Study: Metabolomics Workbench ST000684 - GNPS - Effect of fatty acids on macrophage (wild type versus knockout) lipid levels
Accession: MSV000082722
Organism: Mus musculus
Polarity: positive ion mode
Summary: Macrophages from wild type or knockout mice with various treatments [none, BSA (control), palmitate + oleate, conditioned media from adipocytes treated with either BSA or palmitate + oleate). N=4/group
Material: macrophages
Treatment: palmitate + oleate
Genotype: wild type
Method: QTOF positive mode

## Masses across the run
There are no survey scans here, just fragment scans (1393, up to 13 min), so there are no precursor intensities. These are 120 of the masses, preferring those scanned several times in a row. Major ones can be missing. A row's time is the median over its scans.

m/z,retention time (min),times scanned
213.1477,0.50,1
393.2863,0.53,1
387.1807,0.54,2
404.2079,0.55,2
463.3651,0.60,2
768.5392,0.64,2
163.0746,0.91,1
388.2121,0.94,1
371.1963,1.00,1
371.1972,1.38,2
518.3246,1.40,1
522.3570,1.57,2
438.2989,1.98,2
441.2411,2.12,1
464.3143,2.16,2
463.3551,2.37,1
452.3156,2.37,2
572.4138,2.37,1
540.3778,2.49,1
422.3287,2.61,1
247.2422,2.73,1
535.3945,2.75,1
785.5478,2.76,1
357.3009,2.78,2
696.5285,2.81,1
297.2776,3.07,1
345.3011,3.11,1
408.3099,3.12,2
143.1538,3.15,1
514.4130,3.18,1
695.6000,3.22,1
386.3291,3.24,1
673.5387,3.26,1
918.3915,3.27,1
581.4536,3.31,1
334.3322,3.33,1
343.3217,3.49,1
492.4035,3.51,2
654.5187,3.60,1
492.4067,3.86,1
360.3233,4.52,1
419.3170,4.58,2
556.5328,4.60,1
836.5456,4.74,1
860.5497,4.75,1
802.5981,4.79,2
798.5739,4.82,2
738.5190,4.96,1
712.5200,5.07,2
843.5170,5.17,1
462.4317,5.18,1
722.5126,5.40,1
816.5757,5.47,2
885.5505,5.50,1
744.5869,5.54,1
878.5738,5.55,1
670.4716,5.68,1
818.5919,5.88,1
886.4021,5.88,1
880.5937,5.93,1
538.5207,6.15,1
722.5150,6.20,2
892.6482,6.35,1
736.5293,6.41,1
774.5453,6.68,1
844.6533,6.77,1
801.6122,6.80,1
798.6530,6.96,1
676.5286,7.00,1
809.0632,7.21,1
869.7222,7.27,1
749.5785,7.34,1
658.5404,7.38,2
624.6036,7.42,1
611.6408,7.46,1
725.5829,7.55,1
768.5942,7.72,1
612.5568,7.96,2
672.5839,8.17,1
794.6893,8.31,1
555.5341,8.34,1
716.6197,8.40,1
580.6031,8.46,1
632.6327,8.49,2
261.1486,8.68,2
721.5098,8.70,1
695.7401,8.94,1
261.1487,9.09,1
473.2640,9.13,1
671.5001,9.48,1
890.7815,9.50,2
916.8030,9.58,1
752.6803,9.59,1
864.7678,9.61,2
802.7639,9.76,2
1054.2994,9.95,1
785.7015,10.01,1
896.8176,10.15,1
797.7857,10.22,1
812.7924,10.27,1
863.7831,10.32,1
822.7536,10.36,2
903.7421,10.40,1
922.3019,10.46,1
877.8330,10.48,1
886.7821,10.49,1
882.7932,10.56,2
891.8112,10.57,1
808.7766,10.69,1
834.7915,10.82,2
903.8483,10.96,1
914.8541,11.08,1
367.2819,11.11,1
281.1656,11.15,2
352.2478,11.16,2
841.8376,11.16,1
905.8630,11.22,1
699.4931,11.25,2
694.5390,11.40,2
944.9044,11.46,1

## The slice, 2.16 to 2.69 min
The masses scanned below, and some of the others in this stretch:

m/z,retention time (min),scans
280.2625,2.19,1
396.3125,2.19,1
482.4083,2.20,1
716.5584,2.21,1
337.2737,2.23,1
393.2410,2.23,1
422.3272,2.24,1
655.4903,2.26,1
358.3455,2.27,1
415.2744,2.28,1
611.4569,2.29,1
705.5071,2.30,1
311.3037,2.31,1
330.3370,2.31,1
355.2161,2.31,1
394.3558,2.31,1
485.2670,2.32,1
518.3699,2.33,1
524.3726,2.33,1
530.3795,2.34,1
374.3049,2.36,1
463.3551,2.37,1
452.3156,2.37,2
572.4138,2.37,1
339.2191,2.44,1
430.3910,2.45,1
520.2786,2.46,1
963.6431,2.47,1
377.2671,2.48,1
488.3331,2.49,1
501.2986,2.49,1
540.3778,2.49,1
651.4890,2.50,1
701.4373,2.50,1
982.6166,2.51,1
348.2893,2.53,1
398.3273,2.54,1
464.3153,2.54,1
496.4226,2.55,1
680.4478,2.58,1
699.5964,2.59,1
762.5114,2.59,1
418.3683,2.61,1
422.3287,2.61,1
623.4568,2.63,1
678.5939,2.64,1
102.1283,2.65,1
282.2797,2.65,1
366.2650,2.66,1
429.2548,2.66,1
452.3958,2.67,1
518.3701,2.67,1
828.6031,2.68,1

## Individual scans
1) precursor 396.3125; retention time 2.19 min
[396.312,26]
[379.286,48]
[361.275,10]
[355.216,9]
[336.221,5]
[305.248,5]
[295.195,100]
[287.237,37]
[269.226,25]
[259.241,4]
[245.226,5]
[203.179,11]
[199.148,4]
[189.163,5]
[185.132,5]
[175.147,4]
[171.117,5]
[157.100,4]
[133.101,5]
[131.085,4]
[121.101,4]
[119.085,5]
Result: Neutral losses: NH3 to 379.286, H2O + NH3 to 361.275. Assigned product ions: 379.286 C23H39O4+, 287.237 C20H31O+. Composition C23H42NO4+; not identified further. Likely class: Glycerolipids.

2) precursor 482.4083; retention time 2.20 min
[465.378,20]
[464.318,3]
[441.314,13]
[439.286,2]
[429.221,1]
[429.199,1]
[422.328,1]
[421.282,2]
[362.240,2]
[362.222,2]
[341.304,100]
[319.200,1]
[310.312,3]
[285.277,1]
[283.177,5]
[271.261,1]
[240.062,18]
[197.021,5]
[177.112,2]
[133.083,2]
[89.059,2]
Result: Tentative composition C25H56NO7+. A better scan would help confirm this.

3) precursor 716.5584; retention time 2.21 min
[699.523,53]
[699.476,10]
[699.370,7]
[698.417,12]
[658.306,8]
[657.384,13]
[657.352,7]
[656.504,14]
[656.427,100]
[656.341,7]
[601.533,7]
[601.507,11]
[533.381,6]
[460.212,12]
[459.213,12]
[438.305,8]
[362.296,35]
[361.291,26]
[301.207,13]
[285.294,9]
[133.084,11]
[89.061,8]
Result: Tentative composition C36H78NO12+. A better scan would help confirm this.

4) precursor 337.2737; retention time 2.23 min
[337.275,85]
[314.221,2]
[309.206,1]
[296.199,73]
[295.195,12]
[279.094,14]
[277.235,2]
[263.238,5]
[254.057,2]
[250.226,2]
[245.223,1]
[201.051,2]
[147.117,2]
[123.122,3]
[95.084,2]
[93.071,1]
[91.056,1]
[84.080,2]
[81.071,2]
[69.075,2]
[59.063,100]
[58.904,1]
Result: Tentative composition C21H37O3+.

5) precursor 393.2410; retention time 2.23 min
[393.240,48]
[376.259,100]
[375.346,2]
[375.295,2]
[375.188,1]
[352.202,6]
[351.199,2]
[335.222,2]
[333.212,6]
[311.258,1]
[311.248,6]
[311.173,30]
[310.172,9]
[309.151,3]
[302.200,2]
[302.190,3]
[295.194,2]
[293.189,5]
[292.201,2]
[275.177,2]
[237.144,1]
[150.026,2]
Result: Tentative composition C21H38KO4+. Another ion of the same compound would help confirm this.

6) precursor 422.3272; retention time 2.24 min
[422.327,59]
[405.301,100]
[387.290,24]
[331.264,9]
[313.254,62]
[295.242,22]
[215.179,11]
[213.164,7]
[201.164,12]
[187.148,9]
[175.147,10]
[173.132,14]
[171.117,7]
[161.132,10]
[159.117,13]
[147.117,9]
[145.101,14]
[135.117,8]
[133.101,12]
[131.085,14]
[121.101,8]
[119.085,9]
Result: Neutral losses: NH3 to 405.301, H2O + NH3 to 387.290. Assigned ions: 405.301 C25H41O4+, 387.290 C25H39O3+, 313.254 C22H33O+, 295.242 C22H31+. C25H44NO4+; most likely C25H40O4 as [M+NH4]+. No structure assigned. Likely class: Glycerolipids.

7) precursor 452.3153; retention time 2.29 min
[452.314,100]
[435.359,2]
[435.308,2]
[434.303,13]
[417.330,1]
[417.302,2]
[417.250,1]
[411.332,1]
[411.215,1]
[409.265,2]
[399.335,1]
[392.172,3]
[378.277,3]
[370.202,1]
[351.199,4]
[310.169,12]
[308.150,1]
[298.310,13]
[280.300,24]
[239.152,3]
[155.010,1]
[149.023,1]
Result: Neutral losses: H2O to 434.303. Fragment formulas: 434.303 C22H45NO5P+, 378.277 C19H41NO4P+, 298.310 C19H40NO+, 280.300 C19H38N+, 149.023 C8H5O3+. C22H47NO6P+; most likely C22H46NO6P as [M+H]+. No structure assigned. Likely class: Glycerophospholipids.

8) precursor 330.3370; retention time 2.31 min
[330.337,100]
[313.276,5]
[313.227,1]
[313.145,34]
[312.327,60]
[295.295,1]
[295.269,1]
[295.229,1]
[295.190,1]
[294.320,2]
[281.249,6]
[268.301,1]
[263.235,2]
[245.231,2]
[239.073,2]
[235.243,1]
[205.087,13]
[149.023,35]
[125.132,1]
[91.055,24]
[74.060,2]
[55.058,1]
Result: Neutral losses: H2O to 312.327. Tentative composition C20H44NO2+.

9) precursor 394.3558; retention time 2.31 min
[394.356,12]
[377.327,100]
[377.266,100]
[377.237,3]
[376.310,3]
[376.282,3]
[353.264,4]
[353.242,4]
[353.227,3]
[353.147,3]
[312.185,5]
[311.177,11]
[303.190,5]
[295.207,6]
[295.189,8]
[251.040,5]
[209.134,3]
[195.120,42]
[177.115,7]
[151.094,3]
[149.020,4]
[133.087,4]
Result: Tentative composition C21H48NO5+. A better scan would help confirm this.

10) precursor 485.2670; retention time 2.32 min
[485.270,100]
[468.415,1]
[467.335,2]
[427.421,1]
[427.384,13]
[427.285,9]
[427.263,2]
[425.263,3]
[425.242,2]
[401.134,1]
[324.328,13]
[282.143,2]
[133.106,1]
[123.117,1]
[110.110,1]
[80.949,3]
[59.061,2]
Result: Tentative composition C27H42KO5+. Another ion of the same compound would help confirm this.

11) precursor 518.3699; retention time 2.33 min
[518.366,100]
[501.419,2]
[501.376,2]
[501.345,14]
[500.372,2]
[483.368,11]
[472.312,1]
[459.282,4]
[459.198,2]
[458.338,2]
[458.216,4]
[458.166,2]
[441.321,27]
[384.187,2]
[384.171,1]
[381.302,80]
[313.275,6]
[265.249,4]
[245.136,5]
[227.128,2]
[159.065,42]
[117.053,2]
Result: Assigned product ions: 501.345 C27H49O8+, 441.321 C25H45O6+, 313.275 C19H37O3+, 159.065 C7H11O4+. Composition C27H52NO8+; not identified further.

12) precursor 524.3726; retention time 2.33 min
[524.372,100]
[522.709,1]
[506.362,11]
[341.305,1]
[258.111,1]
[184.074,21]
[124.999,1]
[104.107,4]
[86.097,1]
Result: Assigned product ions: 506.362 C26H53NO6P+, 184.074 C5H15NO4P+, 104.107 C5H14NO+. lysophosphatidylcholine; LPC 18:0; C26H54NO7P; [M+H]+.

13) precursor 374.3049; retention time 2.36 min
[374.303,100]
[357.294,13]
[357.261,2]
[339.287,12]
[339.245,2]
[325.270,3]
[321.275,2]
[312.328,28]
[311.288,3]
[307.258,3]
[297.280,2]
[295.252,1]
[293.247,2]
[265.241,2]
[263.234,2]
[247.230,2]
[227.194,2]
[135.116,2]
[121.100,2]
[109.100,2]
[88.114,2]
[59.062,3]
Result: Low-mass fragments fit 121.100 C9H13+. Formula: undetermined. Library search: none.

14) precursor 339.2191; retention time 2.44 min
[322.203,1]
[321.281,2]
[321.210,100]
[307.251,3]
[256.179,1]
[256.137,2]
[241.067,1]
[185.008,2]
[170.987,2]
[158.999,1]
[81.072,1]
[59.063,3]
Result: Likely metal adduct ion.

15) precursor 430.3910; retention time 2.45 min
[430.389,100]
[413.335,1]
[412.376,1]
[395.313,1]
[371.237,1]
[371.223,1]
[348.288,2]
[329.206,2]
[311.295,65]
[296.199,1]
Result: Formula candidates: C25H52NO4+, score 0.64. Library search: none.

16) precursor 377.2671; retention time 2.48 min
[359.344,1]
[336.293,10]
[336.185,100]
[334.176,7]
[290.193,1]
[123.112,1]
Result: Tentative composition C21H38NaO4+. Another ion of the same compound would help confirm this.

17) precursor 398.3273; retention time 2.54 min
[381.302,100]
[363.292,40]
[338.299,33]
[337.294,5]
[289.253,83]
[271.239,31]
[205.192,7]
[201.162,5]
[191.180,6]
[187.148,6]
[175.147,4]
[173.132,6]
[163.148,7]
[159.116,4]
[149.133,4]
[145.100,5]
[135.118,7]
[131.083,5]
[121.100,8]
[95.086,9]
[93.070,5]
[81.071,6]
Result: Formula candidates: C23H44NO4+, score 0.89. If C23H44NO4+: fragment formulas: 381.302 C23H41O4+, 363.292 C23H39O3+, 289.253 C20H33O+. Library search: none.

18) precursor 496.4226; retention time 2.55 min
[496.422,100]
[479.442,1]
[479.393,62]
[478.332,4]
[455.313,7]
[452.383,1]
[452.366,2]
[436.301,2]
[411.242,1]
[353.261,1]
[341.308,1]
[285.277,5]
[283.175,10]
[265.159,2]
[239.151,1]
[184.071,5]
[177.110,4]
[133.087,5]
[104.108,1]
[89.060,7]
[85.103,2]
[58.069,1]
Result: Neutral losses: NH3 to 479.393. Tentatively 3,6,9,12,15,18-Hexaoxadotriacontan-1-ol, CCCCCCCCCCCCCCOCCOCCOCCOCCOCCOCCO or a related isomer (C26H54O7, [M+NH4]+). Likely class: Organooxygen compounds. A better scan would help confirm this.

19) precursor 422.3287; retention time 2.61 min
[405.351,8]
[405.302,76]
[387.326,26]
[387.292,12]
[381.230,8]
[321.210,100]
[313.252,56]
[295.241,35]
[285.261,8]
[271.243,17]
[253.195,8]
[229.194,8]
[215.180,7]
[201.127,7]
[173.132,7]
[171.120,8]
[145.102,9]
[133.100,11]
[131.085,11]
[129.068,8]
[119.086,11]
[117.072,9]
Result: Neutral losses: NH3 to 405.302, H2O + NH3 to 387.292. Low-mass fragments fit 173.132 C13H17+, 145.102 C11H13+, 119.086 C9H11+. Formula: undetermined. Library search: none.

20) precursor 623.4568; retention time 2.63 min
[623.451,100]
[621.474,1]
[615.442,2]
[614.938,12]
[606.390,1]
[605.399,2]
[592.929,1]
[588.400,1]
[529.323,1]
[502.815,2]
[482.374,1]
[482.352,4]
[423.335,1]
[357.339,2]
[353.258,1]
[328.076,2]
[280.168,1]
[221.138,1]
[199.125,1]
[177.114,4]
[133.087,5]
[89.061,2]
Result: Low-mass fragments fit 133.087 C6H13O3+. Commonly read as 133.087 (polyethylene glycol unit), though other structures fit. Formula: undetermined. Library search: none.

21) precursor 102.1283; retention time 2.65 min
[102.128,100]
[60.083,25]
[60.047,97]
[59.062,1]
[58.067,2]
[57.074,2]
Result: Tentative composition C6H16N+.

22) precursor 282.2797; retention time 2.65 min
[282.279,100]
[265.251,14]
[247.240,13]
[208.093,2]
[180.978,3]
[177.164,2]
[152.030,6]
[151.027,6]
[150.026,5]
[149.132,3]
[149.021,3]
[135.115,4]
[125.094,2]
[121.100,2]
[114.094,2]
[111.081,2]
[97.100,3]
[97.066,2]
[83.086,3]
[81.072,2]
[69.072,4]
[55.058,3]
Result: Fragments: 265.251 C18H33O+, 83.086 C6H11+. Tentative composition C18H36NO+.

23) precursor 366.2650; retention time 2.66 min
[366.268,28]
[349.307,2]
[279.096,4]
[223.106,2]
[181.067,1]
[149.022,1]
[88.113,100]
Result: Tentative composition C21H36NO4+.

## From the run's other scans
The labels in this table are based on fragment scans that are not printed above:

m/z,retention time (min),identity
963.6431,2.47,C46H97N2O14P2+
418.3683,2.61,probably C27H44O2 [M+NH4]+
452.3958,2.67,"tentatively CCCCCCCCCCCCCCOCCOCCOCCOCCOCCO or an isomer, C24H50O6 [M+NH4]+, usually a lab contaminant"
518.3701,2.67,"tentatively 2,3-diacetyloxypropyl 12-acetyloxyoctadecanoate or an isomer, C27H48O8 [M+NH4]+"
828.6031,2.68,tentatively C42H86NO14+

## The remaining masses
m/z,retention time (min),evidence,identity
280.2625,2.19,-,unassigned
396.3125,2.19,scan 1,C23H42NO4+
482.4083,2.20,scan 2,tentatively C25H56NO7+
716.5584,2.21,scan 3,tentatively C36H78NO12+
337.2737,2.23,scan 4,tentatively C21H37O3+
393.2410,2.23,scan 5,tentatively C21H38KO4+
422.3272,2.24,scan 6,probably C25H40O4 [M+NH4]+
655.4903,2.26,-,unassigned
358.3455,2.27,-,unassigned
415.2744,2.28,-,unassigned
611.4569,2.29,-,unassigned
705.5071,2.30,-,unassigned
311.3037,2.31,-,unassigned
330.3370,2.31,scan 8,tentatively C20H44NO2+
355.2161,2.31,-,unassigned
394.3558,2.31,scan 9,tentatively C21H48NO5+
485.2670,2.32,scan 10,tentatively C27H42KO5+
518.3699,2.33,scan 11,C27H52NO8+
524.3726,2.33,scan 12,"LPC 18:0, C26H54NO7P [M+H]+"
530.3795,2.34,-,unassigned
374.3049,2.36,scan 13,unassigned
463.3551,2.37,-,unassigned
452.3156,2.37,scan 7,probably C22H46NO6P [M+H]+
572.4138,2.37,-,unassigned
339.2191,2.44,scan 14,probably a metal adduct ion
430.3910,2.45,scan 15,unassigned
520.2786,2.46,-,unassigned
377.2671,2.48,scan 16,tentatively C21H38NaO4+
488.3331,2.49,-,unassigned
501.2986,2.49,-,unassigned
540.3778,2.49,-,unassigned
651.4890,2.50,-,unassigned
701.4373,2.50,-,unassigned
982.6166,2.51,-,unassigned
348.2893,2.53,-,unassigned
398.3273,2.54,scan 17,unassigned
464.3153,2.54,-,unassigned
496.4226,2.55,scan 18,"tentatively 3,6,9,12,15,18-Hexaoxadotriacontan-1-ol or an isomer, C26H54O7 [M+NH4]+, usually a lab contaminant"
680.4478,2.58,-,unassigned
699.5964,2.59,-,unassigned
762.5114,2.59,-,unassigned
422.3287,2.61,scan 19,unassigned
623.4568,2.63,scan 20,unassigned
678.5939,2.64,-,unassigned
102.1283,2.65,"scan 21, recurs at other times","tentatively C6H16N+ (perhaps background, or a peak's tail)"
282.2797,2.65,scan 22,tentatively C18H36NO+
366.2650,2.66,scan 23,tentatively C21H36NO4+
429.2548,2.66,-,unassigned